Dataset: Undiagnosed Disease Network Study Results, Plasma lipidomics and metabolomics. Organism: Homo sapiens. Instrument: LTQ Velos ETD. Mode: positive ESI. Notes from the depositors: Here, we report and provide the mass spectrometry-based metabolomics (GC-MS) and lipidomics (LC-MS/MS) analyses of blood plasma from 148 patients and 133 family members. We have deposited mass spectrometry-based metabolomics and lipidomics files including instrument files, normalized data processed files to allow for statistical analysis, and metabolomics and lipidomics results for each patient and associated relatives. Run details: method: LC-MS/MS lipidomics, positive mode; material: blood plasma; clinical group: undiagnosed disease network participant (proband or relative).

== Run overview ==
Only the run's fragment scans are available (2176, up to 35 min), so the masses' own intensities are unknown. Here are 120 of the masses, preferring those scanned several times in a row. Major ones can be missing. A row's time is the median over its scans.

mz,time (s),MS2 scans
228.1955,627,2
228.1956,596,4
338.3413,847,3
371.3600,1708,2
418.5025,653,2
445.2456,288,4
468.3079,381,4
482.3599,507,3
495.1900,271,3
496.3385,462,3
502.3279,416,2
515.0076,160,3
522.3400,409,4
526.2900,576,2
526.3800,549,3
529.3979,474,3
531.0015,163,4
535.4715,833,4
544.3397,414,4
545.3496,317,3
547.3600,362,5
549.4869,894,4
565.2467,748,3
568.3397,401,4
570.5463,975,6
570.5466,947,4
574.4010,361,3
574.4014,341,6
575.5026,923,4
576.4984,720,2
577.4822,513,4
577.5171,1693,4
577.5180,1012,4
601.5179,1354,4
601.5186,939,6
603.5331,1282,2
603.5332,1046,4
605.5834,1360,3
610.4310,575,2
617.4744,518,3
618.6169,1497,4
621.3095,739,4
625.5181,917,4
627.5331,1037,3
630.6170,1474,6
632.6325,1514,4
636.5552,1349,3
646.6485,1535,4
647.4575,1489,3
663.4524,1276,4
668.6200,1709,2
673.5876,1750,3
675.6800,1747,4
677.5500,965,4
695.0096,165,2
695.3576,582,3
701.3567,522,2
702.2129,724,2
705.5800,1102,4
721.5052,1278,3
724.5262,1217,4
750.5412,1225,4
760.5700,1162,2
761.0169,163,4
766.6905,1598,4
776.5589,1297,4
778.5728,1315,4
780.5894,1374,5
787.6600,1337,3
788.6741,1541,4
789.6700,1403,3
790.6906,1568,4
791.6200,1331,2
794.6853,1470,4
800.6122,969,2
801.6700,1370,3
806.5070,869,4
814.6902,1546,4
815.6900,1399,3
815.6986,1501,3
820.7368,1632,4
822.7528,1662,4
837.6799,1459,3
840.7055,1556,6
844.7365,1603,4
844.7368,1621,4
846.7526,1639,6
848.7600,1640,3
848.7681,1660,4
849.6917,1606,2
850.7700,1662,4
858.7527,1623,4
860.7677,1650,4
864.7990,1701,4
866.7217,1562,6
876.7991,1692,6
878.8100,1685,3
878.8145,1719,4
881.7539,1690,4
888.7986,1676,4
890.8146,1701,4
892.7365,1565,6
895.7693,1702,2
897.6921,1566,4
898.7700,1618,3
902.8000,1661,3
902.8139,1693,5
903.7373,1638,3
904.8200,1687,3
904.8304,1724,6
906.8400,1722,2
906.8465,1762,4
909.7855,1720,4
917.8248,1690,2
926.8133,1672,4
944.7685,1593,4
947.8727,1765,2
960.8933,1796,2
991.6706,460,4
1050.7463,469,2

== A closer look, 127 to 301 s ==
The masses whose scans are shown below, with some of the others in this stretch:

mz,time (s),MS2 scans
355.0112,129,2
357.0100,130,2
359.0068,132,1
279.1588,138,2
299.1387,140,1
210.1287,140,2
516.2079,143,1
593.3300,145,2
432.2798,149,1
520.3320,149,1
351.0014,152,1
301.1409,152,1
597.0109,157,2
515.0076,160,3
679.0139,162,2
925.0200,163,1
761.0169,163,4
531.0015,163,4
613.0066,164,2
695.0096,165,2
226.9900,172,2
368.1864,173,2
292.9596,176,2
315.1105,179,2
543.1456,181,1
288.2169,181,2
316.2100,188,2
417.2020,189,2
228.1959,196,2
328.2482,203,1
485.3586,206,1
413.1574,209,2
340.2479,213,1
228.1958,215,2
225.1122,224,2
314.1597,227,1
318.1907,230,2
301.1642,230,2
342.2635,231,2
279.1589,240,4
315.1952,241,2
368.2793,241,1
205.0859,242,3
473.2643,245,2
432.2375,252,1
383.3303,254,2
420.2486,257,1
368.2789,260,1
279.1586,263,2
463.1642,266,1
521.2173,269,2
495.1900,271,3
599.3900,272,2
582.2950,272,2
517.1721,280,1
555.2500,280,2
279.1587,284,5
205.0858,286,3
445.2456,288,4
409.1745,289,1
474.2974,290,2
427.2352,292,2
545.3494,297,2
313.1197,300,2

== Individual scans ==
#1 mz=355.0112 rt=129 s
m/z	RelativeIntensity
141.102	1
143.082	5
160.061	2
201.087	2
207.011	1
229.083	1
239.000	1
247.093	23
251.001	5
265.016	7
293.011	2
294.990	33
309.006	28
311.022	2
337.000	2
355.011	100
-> Mass differences fit CH2O2 to 309.006, C2H4O2 to 294.990. Fragments with one fitting formula: 143.082 C6H11N2O2+.

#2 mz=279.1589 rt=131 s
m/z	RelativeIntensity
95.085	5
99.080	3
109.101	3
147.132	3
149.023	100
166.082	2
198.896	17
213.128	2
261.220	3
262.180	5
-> [M+H]+ of C16H22O4; a weak lead is Dibutyl phthalate, CCCCOC(=O)c1ccccc1C(=O)OCCCC or something close to it. Confidence 0.50.
Peak formulas, by exact mass:
  m/z 95.085 C7H11+ loss of C9H12O4
  m/z 149.023 C8H5O3+ loss of C8H18O

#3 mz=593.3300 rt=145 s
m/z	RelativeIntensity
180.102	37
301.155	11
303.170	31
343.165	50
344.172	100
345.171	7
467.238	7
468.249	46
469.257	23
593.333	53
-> [M+H]+ of C33H44N4O6; best candidate, uncertain: Urobilinogen, CCC1=C(C)C(Cc2[nH]c(Cc3[nH]c(CC4NC(=O)C(C)=C4CC)c(C)c3CCC(=O)O)c(CCC(=O)O)c2C)NC1=O. Confidence 0.59.
Possible structures for C33H44N4O6 [M+H]+ (probability):
  Urobilinogen, CCC1=C(C)C(Cc2[nH]c(Cc3[nH]c(CC4NC(=O)C(C)=C4CC)c(C)c3CCC(=O)O)c(CCC(=O)O)c2C)NC1=O: 0.59
  CCC=C(C)C(Cc1[nH]c(C=C2N=C(CC3NC(=O)C(C)=C3CC)C(C)=C2CCC(=O)O)c(CCC(=O)O)c1C)NC=O: 0.05
  other: 0.36
Peak formulas, by exact mass:
  m/z 180.102 C10H14NO2+
  m/z 301.155 C17H21N2O3+
  m/z 303.170 C17H23N2O3+
  m/z 343.165 C19H23N2O4+
  m/z 344.172 C19H24N2O4+•
  m/z 468.249 C26H34N3O5+ loss of C7H11NO
  m/z 593.333 precursor

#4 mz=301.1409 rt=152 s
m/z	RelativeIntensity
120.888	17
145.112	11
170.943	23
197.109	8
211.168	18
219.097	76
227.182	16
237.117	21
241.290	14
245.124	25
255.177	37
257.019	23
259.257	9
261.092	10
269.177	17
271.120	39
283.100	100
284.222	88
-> The ion is C16H22NaO4+. Another ion of the same compound would help confirm this. Some main peaks are unassigned, so the spectrum may be mixed.

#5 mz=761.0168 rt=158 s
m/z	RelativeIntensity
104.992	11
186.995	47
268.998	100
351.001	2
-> Probably not a sample metabolite as such: salt cluster ion, C18H27O18Na10+. Confidence 0.85.

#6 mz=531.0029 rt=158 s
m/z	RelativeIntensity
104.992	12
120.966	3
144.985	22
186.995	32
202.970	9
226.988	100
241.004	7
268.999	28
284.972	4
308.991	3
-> Likely inorganic or metal-containing ion. A better scan would help confirm this. Confidence 0.51.

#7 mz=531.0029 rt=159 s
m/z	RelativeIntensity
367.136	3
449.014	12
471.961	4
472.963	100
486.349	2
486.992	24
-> Likely inorganic or metal-containing ion. A better scan would help confirm this. Confidence 0.73.

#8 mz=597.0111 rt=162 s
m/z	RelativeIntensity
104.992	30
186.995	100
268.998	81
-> Probably not a sample metabolite as such: salt cluster ion, C14H21O14Na8+. Confidence 0.94.

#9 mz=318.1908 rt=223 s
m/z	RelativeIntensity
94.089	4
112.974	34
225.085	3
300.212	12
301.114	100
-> Ion formula probably C15H28NO6+. A better scan would help confirm this. Some main peaks are unassigned, so the spectrum may be mixed.

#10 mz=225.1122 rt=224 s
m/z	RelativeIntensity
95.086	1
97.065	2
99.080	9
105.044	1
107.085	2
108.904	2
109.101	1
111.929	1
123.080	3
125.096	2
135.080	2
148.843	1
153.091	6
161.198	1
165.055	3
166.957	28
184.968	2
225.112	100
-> The ion is C12H17O4+. A better scan would help confirm this.

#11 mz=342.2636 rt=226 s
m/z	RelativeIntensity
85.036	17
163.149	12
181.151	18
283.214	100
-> Ion formula probably C19H36NO4+. A better scan would help confirm this. Confidence 0.70.

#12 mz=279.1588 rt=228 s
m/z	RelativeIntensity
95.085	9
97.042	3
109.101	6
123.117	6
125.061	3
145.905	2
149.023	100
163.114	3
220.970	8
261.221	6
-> [M+H]+ of C16H22O4; a weak lead is Dibutyl phthalate, CCCCOC(=O)c1ccccc1C(=O)OCCCC or something close to it. Confidence 0.51. Class: Benzene and substituted derivatives.
Peak formulas, by exact mass:
  m/z 95.085 C7H11+ loss of C9H12O4
  m/z 109.101 C8H13+ loss of C8H10O4
  m/z 123.117 C9H15+ loss of C7H8O4
  m/z 149.023 C8H5O3+ loss of C8H18O

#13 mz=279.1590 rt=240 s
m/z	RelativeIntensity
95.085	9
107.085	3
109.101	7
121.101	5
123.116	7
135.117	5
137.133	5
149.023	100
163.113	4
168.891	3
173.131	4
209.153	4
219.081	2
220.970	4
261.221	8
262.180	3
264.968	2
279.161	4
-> Likely formula C16H22O4 ([M+H]+, ion C16H23O4+). Confidence 0.95. Class: Benzene and substituted derivatives.
Peak formulas, by exact mass:
  m/z 95.085 C7H11+ loss of C9H12O4
  m/z 109.101 C8H13+ loss of C8H10O4
  m/z 121.101 C9H13+ loss of C7H10O4
  m/z 123.116 C9H15+ loss of C7H8O4
  m/z 135.117 C10H15+ loss of C6H8O4
  m/z 137.133 C10H17+ loss of C6H6O4
  m/z 149.023 C8H5O3+ loss of C8H18O
  m/z 279.161 precursor

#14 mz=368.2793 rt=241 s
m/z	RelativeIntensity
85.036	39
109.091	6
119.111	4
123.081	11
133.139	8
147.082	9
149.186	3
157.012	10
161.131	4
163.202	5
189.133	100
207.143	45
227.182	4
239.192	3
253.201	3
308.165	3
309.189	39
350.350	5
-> Ion formula probably C21H38NO4+. A better scan would help confirm this. Some main peaks are unassigned, so the spectrum may be mixed.

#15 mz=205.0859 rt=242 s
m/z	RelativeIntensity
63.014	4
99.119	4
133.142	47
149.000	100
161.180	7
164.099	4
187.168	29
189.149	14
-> Ion formula probably C12H13O3+. A better scan would help confirm this. Some main peaks are unassigned, so the spectrum may be mixed.

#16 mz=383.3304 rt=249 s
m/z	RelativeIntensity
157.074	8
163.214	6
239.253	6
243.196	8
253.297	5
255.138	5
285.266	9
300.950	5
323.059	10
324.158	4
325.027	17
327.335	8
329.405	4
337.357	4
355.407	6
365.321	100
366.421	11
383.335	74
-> Mass differences fit H2O to 365.321. Tentative formulas, best first: C27H43O+, score 0.64.

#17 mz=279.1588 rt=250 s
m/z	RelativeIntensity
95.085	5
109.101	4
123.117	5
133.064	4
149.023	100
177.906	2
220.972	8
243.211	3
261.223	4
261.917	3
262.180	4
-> Likely formula C16H22O4 ([M+H]+, ion C16H23O4+). Confidence 0.94.
Peak formulas, by exact mass:
  m/z 95.085 C7H11+ loss of C9H12O4
  m/z 109.101 C8H13+ loss of C8H10O4
  m/z 123.117 C9H15+ loss of C7H8O4
  m/z 149.023 C8H5O3+ loss of C8H18O

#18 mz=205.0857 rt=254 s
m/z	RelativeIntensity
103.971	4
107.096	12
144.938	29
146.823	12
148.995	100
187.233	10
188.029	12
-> Ion formula probably C12H13O3+. A better scan would help confirm this. Some main peaks are unassigned, so the spectrum may be mixed.

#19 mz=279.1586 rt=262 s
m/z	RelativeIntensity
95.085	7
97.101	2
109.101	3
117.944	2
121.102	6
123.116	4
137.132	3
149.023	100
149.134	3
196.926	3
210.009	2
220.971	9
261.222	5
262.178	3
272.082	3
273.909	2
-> Likely formula C16H22O4 ([M+H]+, ion C16H23O4+). Confidence 0.93.
Peak formulas, by exact mass:
  m/z 95.085 C7H11+ loss of C9H12O4
  m/z 121.102 C9H13+ loss of C7H10O4
  m/z 149.023 C8H5O3+ loss of C8H18O

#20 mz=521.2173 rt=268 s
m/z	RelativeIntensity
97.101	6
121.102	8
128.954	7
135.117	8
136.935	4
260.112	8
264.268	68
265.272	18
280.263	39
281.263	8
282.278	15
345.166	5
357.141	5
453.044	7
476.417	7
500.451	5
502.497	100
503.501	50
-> Fragments with one fitting formula: 135.117 C10H15+, 121.102 C9H13+, 97.101 C7H13+.

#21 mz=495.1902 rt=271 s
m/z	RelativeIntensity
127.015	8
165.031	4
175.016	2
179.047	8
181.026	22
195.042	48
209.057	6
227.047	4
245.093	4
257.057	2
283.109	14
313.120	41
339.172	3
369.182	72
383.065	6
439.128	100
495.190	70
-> Mass differences fit C4H8 to 439.128. Tentative formulas, best first: C21H37O9P2+, score 0.80. Top candidate: [M+H]+ of C21H36O9P2. If C21H37O9P2+: peaks explained: 439.128 C17H29O9P2+, 383.065 C13H21O9P2+, 369.182 C19H30O5P+, 313.120 C15H22O5P+, 283.109 C14H20O4P+, 227.047 C10H12O4P+, 209.057 C7H14O5P+, 195.042 C6H12O5P+, 181.026 C5H10O5P+, 179.047 C6H12O4P+, 165.031 C5H10O4P+, 127.015 C2H8O4P+.

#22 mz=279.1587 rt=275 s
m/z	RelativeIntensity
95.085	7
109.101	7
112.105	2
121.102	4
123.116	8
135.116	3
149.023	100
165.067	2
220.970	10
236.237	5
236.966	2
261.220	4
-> [M+H]+ of C16H22O4; a weak lead is Dibutyl phthalate, CCCCOC(=O)c1ccccc1C(=O)OCCCC or something close to it. Confidence 0.50. Class: Benzene and substituted derivatives.
Peak formulas, by exact mass:
  m/z 95.085 C7H11+ loss of C9H12O4
  m/z 109.101 C8H13+ loss of C8H10O4
  m/z 123.116 C9H15+ loss of C7H8O4
  m/z 149.023 C8H5O3+ loss of C8H18O

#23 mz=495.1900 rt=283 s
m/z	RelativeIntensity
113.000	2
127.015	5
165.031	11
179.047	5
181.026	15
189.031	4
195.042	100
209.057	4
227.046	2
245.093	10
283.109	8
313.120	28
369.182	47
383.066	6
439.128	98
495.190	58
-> Mass differences fit C4H8 to 439.128. Tentative formulas, best first: C21H37O9P2+, score 0.76. Top candidate: [M+H]+ of C21H36O9P2. If C21H37O9P2+: assigned product ions: 439.128 C17H29O9P2+, 383.066 C13H21O9P2+, 369.182 C19H30O5P+, 313.120 C15H22O5P+, 283.109 C14H20O4P+, 245.093 C11H18O4P+, 195.042 C6H12O5P+, 189.031 C7H10O4P+, 181.026 C5H10O5P+, 179.047 C6H12O4P+, 165.031 C5H10O4P+, 127.015 C2H8O4P+.

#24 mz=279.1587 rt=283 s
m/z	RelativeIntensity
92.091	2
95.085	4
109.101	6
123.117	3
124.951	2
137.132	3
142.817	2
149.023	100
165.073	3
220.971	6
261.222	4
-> [M+H]+ of C16H22O4; a weak lead is Dibutyl phthalate, CCCCOC(=O)c1ccccc1C(=O)OCCCC or something close to it. Confidence 0.51. Class: Benzene and substituted derivatives.
Peak formulas, by exact mass:
  m/z 95.085 C7H11+ loss of C9H12O4
  m/z 109.101 C8H13+ loss of C8H10O4
  m/z 149.023 C8H5O3+ loss of C8H18O

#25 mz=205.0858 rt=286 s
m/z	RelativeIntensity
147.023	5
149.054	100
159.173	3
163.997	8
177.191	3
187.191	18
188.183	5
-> Ion formula probably C12H13O3+. A better scan would help confirm this. Some main peaks are unassigned, so the spectrum may be mixed.

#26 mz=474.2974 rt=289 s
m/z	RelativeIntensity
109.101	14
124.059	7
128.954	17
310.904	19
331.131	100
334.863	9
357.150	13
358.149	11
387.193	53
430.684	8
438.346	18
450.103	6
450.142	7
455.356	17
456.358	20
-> Fragments with one fitting formula: 109.101 C8H13+. Tentative formulas, best first: C24H45NO6P+, score 0.09.

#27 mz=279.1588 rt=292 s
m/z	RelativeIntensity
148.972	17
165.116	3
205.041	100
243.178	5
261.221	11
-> The ion is C16H23O4+. A better scan would help confirm this. Some main peaks are unassigned, so the spectrum may be mixed.

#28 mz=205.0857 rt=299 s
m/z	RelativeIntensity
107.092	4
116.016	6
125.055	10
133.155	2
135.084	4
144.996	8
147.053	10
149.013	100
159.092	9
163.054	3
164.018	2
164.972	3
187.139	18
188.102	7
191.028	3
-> Ion formula probably C12H13O3+. A better scan would help confirm this. Some main peaks are unassigned, so the spectrum may be mixed.

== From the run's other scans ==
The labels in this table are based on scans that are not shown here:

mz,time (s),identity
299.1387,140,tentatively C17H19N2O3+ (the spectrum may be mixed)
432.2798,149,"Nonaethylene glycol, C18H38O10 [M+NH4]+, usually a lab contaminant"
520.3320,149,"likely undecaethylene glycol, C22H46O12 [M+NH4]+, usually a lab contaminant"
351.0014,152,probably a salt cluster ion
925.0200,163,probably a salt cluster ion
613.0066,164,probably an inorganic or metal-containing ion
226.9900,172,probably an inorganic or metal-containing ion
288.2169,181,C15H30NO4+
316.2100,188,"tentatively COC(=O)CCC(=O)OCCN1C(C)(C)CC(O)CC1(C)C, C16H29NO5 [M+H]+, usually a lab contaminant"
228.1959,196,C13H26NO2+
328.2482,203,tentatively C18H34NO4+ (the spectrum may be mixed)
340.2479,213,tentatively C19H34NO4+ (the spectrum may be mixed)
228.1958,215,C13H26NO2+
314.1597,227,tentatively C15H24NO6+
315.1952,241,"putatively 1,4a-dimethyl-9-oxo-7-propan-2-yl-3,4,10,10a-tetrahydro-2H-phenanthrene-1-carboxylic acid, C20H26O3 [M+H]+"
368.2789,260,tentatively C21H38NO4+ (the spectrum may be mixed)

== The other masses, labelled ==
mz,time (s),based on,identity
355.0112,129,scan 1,unknown
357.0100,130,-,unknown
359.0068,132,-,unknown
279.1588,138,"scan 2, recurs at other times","tentatively Dibutyl phthalate or an isomer, C16H22O4 [M+H]+, usually a lab contaminant (perhaps background, or a peak's tail)"
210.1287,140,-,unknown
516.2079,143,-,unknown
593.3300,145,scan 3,"tentatively Urobilinogen, C33H44N4O6 [M+H]+"
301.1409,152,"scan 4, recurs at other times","probably C16H22NaO4+ (the spectrum may be mixed) (perhaps background, or a peak's tail)"
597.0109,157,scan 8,probably a salt cluster ion
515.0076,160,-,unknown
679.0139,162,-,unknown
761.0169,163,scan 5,probably a salt cluster ion
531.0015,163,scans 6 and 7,probably an inorganic or metal-containing ion
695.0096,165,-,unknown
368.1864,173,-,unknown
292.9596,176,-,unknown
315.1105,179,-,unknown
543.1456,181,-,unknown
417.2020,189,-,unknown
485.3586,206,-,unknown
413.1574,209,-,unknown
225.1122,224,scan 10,probably C12H17O4+
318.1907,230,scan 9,tentatively C15H28NO6+ (the spectrum may be mixed)
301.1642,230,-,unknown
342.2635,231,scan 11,tentatively C19H36NO4+
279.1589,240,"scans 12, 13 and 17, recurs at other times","tentatively Dibutyl phthalate or an isomer, C16H22O4 [M+H]+, usually a lab contaminant (perhaps background, or a peak's tail)"
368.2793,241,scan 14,tentatively C21H38NO4+ (the spectrum may be mixed)
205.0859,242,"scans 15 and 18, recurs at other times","tentatively C12H13O3+ (the spectrum may be mixed) (perhaps background, or a peak's tail)"
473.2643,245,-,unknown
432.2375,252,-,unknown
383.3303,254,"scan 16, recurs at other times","unknown (perhaps background, or a peak's tail)"
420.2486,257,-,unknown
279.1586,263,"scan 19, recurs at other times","probably C16H22O4 [M+H]+ (perhaps background, or a peak's tail)"
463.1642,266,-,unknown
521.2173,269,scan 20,unknown
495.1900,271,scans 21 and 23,unknown
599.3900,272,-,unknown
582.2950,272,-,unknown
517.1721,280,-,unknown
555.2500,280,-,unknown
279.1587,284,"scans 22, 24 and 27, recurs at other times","tentatively Dibutyl phthalate or an isomer, C16H22O4 [M+H]+, usually a lab contaminant (perhaps background, or a peak's tail)"
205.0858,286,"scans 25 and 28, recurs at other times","tentatively C12H13O3+ (the spectrum may be mixed) (perhaps background, or a peak's tail)"
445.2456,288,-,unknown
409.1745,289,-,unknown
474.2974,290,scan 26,unknown
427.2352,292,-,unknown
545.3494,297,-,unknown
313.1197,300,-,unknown